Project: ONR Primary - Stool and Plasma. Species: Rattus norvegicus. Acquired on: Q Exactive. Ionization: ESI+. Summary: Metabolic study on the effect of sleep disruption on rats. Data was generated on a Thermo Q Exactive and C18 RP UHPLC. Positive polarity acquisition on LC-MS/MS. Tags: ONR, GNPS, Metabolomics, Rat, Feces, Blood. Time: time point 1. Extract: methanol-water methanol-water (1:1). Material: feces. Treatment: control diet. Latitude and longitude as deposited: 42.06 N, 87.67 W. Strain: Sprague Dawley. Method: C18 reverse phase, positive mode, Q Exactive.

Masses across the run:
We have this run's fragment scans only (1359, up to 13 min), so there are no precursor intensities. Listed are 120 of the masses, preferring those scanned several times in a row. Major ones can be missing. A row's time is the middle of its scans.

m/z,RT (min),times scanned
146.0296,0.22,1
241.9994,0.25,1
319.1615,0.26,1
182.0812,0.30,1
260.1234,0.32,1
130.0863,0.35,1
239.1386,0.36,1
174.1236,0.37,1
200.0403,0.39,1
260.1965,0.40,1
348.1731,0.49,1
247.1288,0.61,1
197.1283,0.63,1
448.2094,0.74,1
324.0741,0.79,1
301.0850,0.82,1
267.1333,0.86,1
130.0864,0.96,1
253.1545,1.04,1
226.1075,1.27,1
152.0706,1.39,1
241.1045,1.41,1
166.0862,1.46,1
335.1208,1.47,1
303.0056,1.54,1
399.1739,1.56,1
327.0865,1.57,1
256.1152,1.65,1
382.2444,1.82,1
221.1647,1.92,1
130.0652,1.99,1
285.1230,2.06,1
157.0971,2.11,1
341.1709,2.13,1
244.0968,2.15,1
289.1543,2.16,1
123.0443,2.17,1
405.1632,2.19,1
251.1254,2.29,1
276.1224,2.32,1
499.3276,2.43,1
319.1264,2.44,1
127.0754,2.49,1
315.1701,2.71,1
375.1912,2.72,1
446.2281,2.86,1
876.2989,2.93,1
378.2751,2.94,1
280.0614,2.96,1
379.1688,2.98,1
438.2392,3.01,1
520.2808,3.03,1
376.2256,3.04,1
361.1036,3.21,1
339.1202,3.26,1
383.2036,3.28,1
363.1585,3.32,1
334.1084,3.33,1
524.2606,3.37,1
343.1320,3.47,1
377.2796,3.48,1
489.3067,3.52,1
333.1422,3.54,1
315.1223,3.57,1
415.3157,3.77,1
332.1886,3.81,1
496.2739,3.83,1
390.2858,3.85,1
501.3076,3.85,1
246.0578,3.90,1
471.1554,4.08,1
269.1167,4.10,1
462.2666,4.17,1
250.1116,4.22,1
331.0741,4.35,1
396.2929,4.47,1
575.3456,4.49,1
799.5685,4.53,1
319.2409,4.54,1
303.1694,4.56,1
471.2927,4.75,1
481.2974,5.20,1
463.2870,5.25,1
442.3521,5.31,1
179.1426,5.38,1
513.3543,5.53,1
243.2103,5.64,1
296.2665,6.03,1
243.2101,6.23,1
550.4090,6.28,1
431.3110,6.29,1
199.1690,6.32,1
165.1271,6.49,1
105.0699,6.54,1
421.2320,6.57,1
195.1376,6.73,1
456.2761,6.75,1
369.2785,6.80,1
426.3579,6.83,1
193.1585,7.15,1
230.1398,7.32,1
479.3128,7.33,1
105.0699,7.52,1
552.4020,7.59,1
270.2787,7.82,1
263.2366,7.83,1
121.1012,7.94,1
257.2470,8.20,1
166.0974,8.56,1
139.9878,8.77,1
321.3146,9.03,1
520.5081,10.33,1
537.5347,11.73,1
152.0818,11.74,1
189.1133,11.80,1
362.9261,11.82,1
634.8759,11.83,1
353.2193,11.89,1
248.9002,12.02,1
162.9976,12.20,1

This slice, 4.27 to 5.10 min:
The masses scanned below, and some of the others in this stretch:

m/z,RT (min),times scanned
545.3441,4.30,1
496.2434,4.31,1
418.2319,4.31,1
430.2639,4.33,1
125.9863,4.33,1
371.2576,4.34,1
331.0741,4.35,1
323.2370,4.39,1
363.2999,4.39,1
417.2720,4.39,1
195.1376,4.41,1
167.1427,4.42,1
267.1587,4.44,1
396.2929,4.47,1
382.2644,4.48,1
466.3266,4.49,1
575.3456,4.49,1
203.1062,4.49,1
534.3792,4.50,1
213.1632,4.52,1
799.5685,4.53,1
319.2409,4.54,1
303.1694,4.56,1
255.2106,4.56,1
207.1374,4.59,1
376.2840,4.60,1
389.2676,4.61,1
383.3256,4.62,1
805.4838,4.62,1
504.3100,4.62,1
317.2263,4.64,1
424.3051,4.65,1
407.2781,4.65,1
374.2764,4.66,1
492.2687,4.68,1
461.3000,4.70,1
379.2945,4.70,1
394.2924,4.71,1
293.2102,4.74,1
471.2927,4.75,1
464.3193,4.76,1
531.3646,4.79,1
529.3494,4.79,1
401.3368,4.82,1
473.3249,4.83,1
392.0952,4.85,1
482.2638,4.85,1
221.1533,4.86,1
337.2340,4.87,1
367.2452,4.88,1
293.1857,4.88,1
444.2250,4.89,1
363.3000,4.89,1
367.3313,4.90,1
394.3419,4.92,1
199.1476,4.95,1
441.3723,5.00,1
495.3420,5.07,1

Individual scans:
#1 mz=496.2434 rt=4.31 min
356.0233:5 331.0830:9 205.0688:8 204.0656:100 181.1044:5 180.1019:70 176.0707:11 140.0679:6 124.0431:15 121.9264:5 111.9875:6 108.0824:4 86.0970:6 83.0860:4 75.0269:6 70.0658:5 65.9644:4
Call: Best ion formula, uncertain: C27H34N3O6+. Confidence 0.73.
Fragment ions: 70.0658 = C4H8N+; 83.0860 = C6H11+; 86.0970 = C5H12N+; 176.0707 = C10H10NO2+; 180.1019 = C10H14NO2+; 204.0656 = C11H10NO3+

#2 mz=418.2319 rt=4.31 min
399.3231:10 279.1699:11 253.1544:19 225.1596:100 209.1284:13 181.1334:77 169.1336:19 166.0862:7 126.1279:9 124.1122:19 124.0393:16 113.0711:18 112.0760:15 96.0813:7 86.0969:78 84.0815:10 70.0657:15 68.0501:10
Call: Best ion formula, uncertain: C22H32N3O5+. This ion alone may not settle the call. Confidence 0.57.
Fragment ions: 68.0501 = C4H6N+; 70.0657 = C4H8N+; 84.0815 = C5H10N+; 86.0969 = C5H12N+; 96.0813 = C6H10N+; 112.0760 = C6H10NO+; 113.0711 = C5H9N2O+; 124.0393 = C6H6NO2+; 124.1122 = C8H14N+; 126.1279 = C8H16N+; 166.0862 = C9H12NO2+; 169.1336 = C9H17N2O+; 181.1334 = C10H17N2O+; 209.1284 = C11H17N2O2+; 225.1596 = C12H21N2O2+; 253.1544 = C13H21N2O3+; 279.1699 = C15H23N2O3+

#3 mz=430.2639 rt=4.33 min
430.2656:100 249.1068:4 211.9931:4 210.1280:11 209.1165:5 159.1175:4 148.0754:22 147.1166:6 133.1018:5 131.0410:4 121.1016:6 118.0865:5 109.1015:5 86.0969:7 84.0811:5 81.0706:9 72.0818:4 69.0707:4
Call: Low-mass fragments fit 159.1175 C12H15+, 147.1166 C11H15+, 133.1018 C10H13+, 121.1016 C9H13+, 118.0865 C5H12NO2+, 109.1015 C8H13+, 86.0969 C5H12N+, 84.0811 C5H10N+, 81.0706 C6H9+. Formula: undetermined. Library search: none.

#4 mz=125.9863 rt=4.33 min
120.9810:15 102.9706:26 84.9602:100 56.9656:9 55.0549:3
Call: Probably not a sample metabolite as such: calcium adduct ion, CaC3H4NO2+. Confidence 0.65.

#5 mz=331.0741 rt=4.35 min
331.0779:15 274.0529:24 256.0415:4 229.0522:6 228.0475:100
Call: Best ion formula, uncertain: C16H15N2O4S+. Confidence 0.70.
Fragment ions: 228.0475 = C13H10NOS+; 274.0529 = C14H12NO3S+ (loss of C2H3NO); 331.0779 = precursor
Possible structures for C16H14N2O4S [M+H]+ (probability): CC(C(=O)NCC(=O)O)c1ccc2oc(-c3cccs3)nc2c1 (in silico) (0.12); not listed (0.88)

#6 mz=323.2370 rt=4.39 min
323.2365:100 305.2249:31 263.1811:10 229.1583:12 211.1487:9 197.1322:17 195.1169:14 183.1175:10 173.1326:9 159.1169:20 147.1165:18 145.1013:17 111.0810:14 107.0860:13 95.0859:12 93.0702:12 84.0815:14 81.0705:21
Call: Low-mass fragments fit 173.1326 C13H17+, 159.1169 C12H15+, 147.1165 C11H15+, 145.1013 C11H13+, 111.0810 C7H11O+, 107.0860 C8H11+, 95.0859 C7H11+, 93.0702 C7H9+, 84.0815 C5H10N+, 81.0705 C6H9+. Formula: undetermined. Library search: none.

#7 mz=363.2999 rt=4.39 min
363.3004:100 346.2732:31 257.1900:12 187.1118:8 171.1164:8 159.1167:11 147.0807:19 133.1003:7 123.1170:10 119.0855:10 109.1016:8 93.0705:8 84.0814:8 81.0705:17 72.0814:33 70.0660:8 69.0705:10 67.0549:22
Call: Ion C22H39N2O2+, likely [M+H]+ of C22H38N2O2; structure open. Confidence 0.76.
Fragment ions: 67.0549 = C5H7+; 69.0705 = C5H9+; 70.0660 = C4H8N+; 72.0814 = C4H10N+; 81.0705 = C6H9+; 84.0814 = C5H10N+; 93.0705 = C7H9+; 109.1016 = C8H13+; 119.0855 = C9H11+; 123.1170 = C9H15+; 147.0807 = C10H11O+; 159.1167 = C12H15+; 171.1164 = C13H15+; 187.1118 = C13H15O+; 363.3004 = precursor

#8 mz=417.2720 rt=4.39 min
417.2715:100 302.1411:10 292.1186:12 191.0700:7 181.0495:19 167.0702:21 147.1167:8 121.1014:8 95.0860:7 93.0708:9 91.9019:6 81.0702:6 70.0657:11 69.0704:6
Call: Best ion formula, uncertain: C22H38N2NaO4+. This ion alone may not settle the call. Confidence 0.69.
Fragment ions: 69.0704 = C5H9+; 70.0657 = C4H8N+; 81.0702 = C6H9+; 93.0708 = C7H9+; 95.0860 = C7H11+; 121.1014 = C9H13+; 147.1167 = C11H15+; 167.0702 = C9H11O3+; 181.0495 = C9H9O4+; 191.0700 = C11H11O3+; 417.2715 = precursor

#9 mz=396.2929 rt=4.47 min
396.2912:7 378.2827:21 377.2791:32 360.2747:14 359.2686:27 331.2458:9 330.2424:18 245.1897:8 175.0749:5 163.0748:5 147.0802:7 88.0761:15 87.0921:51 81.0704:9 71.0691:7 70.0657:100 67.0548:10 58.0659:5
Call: Best ion formula, uncertain: C22H39N2O4+. The selected precursor is its M+1 isotope peak. Confidence 0.74.

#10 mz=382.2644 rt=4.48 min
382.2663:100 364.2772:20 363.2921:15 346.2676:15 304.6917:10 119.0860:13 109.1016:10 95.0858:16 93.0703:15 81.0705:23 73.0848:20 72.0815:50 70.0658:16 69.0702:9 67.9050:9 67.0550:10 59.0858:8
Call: Low-mass fragments fit 119.0860 C9H11+, 109.1016 C8H13+, 95.0858 C7H11+, 93.0703 C7H9+, 81.0705 C6H9+, 70.0658 C4H8N+, 69.0702 C5H9+, 67.0550 C5H7+, 59.0858 C4H11+. Formula: undetermined. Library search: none.

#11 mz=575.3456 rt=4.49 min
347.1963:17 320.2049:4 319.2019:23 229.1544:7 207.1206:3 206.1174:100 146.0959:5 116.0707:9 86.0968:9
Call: Ion C30H47N4O7+, likely [M+H]+ of C30H46N4O7; structure open. Confidence 0.80.
Fragment ions: 86.0968 = C5H12N+; 116.0707 = C5H10NO2+; 146.0959 = C10H12N+; 206.1174 = C12H16NO2+; 229.1544 = C11H21N2O3+; 319.2019 = C18H27N2O3+; 347.1963 = C19H27N2O4+

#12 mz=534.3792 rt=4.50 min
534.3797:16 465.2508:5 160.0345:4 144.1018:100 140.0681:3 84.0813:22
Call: Low-mass fragments fit 144.1018 C7H14NO2+, 84.0813 C5H10N+. Formula: undetermined. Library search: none.

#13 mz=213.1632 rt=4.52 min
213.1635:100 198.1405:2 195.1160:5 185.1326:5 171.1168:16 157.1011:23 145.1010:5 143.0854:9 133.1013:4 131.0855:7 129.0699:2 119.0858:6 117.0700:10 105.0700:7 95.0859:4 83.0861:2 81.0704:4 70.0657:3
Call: Precursor loses C2H4 to 185.1326, C3H6 to 171.1168, C4H8 to 157.1011, C5H8 to 145.1010. Low-mass fragments fit 171.1168 C13H15+, 157.1011 C12H13+, 145.1010 C11H13+, 143.0854 C11H11+, 133.1013 C10H13+, 131.0855 C10H11+, 129.0699 C10H9+, 119.0858 C9H11+, 117.0700 C9H9+, 105.0700 C8H9+, 95.0859 C7H11+, 83.0861 C6H11+, 81.0704 C6H9+. Formula: undetermined. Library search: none.

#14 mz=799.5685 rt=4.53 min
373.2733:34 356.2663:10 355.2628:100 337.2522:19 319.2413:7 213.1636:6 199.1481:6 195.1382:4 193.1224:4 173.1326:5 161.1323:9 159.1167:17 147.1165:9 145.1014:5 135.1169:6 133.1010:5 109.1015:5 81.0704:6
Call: Best ion formula, uncertain: C48H79O9+. This ion alone may not settle the call. Confidence 0.74.
Fragment ions: 81.0704 = C6H9+; 109.1015 = C8H13+; 133.1010 = C10H13+; 135.1169 = C10H15+; 145.1014 = C11H13+; 147.1165 = C11H15+; 159.1167 = C12H15+; 161.1323 = C12H17+; 173.1326 = C13H17+; 193.1224 = C12H17O2+; 195.1382 = C12H19O2+; 199.1481 = C15H19+; 213.1636 = C16H21+; 319.2413 = C24H31+; 337.2522 = C24H33O+; 355.2628 = C24H35O2+; 373.2733 = C24H37O3+

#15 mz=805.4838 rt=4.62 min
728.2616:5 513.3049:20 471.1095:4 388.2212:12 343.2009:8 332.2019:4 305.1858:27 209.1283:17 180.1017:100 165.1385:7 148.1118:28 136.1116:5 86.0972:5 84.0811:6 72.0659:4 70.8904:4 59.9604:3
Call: Low-mass fragments fit 165.1385 C10H17N2+, 148.1118 C10H14N+, 84.0811 C5H10N+. Formula: undetermined. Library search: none.

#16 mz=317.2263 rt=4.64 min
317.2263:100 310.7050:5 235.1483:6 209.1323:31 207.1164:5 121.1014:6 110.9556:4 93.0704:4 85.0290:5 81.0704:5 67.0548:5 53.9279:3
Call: The ion is best explained as C24H29+.
Fragment ions: 67.0548 = C5H7+; 81.0704 = C6H9+; 93.0704 = C7H9+; 121.1014 = C9H13+; 207.1164 = C16H15+; 209.1323 = C16H17+; 235.1483 = C18H19+ (loss of C6H10); 317.2263 = precursor

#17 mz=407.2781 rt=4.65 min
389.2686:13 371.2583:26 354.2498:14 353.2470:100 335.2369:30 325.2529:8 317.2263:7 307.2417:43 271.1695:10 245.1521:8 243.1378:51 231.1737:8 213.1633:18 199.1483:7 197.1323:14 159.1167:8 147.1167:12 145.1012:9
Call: Neutral formula C24H38O5 ([M+H]+); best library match 3-alpha-7-beta-12-keto, SMILES CC(CCC(=O)O)C1CCC2C3C(O)CC4CC(O)CCC4(C)C3CC(=O)C12C.
Fragment ions: 145.1012 = C11H13+; 147.1167 = C11H15+; 159.1167 = C12H15+; 197.1323 = C15H17+; 199.1483 = C15H19+; 213.1633 = C16H21+; 307.2417 = C23H31+; 317.2263 = C24H29+; 325.2529 = C23H33O+; 335.2369 = C24H31O+; 353.2470 = C24H33O2+ (loss of 3 H2O); 371.2583 = C24H35O3+ (loss of 2 H2O); 389.2686 = C24H37O4+ (loss of H2O)

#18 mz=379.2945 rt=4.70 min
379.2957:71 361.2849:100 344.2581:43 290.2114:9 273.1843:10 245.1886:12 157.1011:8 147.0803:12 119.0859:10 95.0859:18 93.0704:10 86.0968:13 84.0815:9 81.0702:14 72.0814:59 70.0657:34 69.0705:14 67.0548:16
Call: Ion C22H39N2O3+, likely [M+H]+ of C22H38N2O3; structure open. Confidence 0.85.
Fragment ions: 67.0548 = C5H7+; 69.0705 = C5H9+; 70.0657 = C4H8N+; 72.0814 = C4H10N+; 81.0702 = C6H9+; 84.0815 = C5H10N+; 86.0968 = C5H12N+; 93.0704 = C7H9+; 95.0859 = C7H11+; 119.0859 = C9H11+; 147.0803 = C10H11O+; 157.1011 = C12H13+; 290.2114 = C18H28NO2+ (loss of C4H11NO); 344.2581 = C22H34NO2+ (loss of H2O + NH3); 361.2849 = C22H37N2O2+ (loss of H2O); 379.2957 = precursor

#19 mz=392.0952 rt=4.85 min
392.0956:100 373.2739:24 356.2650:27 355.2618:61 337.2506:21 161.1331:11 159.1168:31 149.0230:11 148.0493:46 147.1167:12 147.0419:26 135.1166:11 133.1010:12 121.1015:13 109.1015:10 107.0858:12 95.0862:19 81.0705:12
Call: Low-mass fragments fit 161.1331 C12H17+, 159.1168 C12H15+, 147.1167 C11H15+, 135.1166 C10H15+, 133.1010 C10H13+, 121.1015 C9H13+, 109.1015 C8H13+, 107.0858 C8H11+, 95.0862 C7H11+, 81.0705 C6H9+. Formula: undetermined. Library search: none.

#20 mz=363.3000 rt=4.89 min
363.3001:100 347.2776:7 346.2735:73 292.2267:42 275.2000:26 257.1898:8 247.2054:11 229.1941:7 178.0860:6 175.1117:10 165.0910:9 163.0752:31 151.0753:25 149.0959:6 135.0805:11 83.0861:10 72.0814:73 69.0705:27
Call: Ion C22H39N2O2+, likely [M+H]+ of C22H38N2O2; structure open. Confidence 0.81.
Fragment ions: 69.0705 = C5H9+; 72.0814 = C4H10N+; 83.0861 = C6H11+; 135.0805 = C9H11O+; 149.0959 = C10H13O+; 151.0753 = C9H11O2+; 163.0752 = C10H11O2+; 165.0910 = C10H13O2+; 175.1117 = C12H15O+; 178.0860 = C10H12NO2+; 247.2054 = C17H27O+; 275.2000 = C18H27O2+ (loss of C4H12N2); 292.2267 = C18H30NO2+ (loss of C4H9N); 346.2735 = C22H36NO2+ (loss of NH3); 363.3001 = precursor

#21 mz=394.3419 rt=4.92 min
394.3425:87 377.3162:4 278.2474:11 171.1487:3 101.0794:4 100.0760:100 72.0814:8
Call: Ion C23H44N3O2+, likely [M+H]+ of C23H43N3O2; structure open. Confidence 0.96.
Fragment ions: 72.0814 = C4H10N+; 100.0760 = C5H10NO+; 278.2474 = C18H32NO+; 394.3425 = precursor
Possible structures for C23H43N3O2 [M+H]+ (probability): CCCCCC=CCC=CCCCC(=O)NCCCCNCCCNC(C)=O (in silico) (0.15); not listed (0.85)

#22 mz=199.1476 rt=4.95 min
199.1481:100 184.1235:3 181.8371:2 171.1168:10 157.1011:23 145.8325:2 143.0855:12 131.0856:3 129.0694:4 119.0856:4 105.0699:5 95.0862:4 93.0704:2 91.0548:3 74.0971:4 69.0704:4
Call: Composition C15H19+; not identified further. Confidence 1.00.
Fragment ions: 69.0704 = C5H9+; 91.0548 = C7H7+; 93.0704 = C7H9+; 95.0862 = C7H11+; 105.0699 = C8H9+ (loss of C7H10); 119.0856 = C9H11+ (loss of C6H8); 129.0694 = C10H9+ (loss of C5H10); 131.0856 = C10H11+ (loss of C5H8); 143.0855 = C11H11+ (loss of C4H8); 157.1011 = C12H13+ (loss of C3H6); 171.1168 = C13H15+ (loss of C2H4); 199.1481 = precursor

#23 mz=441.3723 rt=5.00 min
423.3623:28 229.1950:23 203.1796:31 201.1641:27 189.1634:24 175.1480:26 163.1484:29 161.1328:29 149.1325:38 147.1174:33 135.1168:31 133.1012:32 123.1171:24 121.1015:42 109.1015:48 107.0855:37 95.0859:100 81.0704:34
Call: Composition C30H49O2+; not identified further. Confidence 1.00.
Fragment ions: 81.0704 = C6H9+; 95.0859 = C7H11+; 107.0855 = C8H11+; 109.1015 = C8H13+; 121.1015 = C9H13+; 123.1171 = C9H15+; 133.1012 = C10H13+; 135.1168 = C10H15+; 147.1174 = C11H15+; 149.1325 = C11H17+; 161.1328 = C12H17+; 163.1484 = C12H19+; 175.1480 = C13H19+; 189.1634 = C14H21+; 201.1641 = C15H21+; 203.1796 = C15H23+; 229.1950 = C17H25+; 423.3623 = C30H47O+ (loss of H2O)

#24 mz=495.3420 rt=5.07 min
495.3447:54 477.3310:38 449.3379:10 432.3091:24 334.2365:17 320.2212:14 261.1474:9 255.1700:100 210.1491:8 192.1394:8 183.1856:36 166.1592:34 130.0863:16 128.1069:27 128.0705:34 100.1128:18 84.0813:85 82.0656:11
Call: Composition C27H47N2O6+; not identified further. Confidence 0.93.
Fragment ions: 82.0656 = C5H8N+; 84.0813 = C5H10N+; 100.1128 = C6H14N+; 128.0705 = C6H10NO2+; 128.1069 = C7H14NO+; 130.0863 = C6H12NO2+; 166.1592 = C11H20N+; 183.1856 = C11H23N2+; 192.1394 = C12H18NO+; 210.1491 = C12H20NO2+; 255.1700 = C13H23N2O3+; 449.3379 = C26H45N2O4+ (loss of CH2O2); 495.3447 = precursor

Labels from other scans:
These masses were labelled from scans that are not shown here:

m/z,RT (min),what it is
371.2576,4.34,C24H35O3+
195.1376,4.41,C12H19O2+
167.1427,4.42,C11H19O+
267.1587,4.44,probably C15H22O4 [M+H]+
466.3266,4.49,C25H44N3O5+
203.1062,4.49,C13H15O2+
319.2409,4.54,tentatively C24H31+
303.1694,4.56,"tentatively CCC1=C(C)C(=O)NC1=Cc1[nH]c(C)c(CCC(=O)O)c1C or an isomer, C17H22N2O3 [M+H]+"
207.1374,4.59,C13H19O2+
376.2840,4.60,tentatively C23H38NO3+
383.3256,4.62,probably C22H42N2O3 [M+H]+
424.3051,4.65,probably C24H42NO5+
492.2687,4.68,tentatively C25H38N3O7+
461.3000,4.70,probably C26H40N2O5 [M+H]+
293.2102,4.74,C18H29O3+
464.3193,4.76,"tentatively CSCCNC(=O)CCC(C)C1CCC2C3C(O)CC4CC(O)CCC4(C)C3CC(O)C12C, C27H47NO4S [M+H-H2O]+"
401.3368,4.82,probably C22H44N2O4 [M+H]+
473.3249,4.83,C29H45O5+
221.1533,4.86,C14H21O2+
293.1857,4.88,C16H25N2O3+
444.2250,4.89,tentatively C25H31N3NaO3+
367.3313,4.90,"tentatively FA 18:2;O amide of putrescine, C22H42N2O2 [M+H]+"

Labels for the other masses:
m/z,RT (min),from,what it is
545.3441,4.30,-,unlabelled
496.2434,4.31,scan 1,tentatively C27H34N3O6+
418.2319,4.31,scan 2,tentatively C22H32N3O5+
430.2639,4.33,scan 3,unlabelled
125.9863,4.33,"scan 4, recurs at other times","probably a calcium adduct ion (perhaps background, or a peak's tail)"
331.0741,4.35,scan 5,tentatively C16H15N2O4S+
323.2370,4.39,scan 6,unlabelled
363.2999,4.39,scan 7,probably C22H38N2O2 [M+H]+
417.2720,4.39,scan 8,tentatively C22H38N2NaO4+
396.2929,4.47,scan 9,perhaps an isotope peak of C22H39N2O4+
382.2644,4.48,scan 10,unlabelled
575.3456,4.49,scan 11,probably C30H46N4O7 [M+H]+
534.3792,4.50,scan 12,unlabelled
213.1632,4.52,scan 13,unlabelled
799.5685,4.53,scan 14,tentatively C48H79O9+
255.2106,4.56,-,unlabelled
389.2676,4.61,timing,probably [M+H-H2O]+ of the molecule that gives 407.2781 (putatively 3-alpha-7-beta-12-keto)
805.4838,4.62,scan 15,unlabelled
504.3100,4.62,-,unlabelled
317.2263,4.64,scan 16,C24H29+
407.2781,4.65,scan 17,"putatively 3-alpha-7-beta-12-keto, C24H38O5 [M+H]+"
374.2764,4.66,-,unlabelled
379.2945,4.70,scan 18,probably C22H38N2O3 [M+H]+
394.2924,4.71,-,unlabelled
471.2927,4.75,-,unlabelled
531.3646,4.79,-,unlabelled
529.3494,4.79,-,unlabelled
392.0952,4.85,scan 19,unlabelled
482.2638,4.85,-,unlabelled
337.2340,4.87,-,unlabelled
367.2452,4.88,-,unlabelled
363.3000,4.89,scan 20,probably C22H38N2O2 [M+H]+
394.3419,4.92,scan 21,probably C23H43N3O2 [M+H]+
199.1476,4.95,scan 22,C15H19+
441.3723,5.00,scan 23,C30H49O2+
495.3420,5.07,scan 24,C27H47N2O6+

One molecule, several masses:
- At 4.65 min, 2 masses probably come from one molecule, putatively 3-alpha-7-beta-12-keto (C24H38O5): 407.2781 [M+H]+ and 389.2676 [M+H-H2O]+.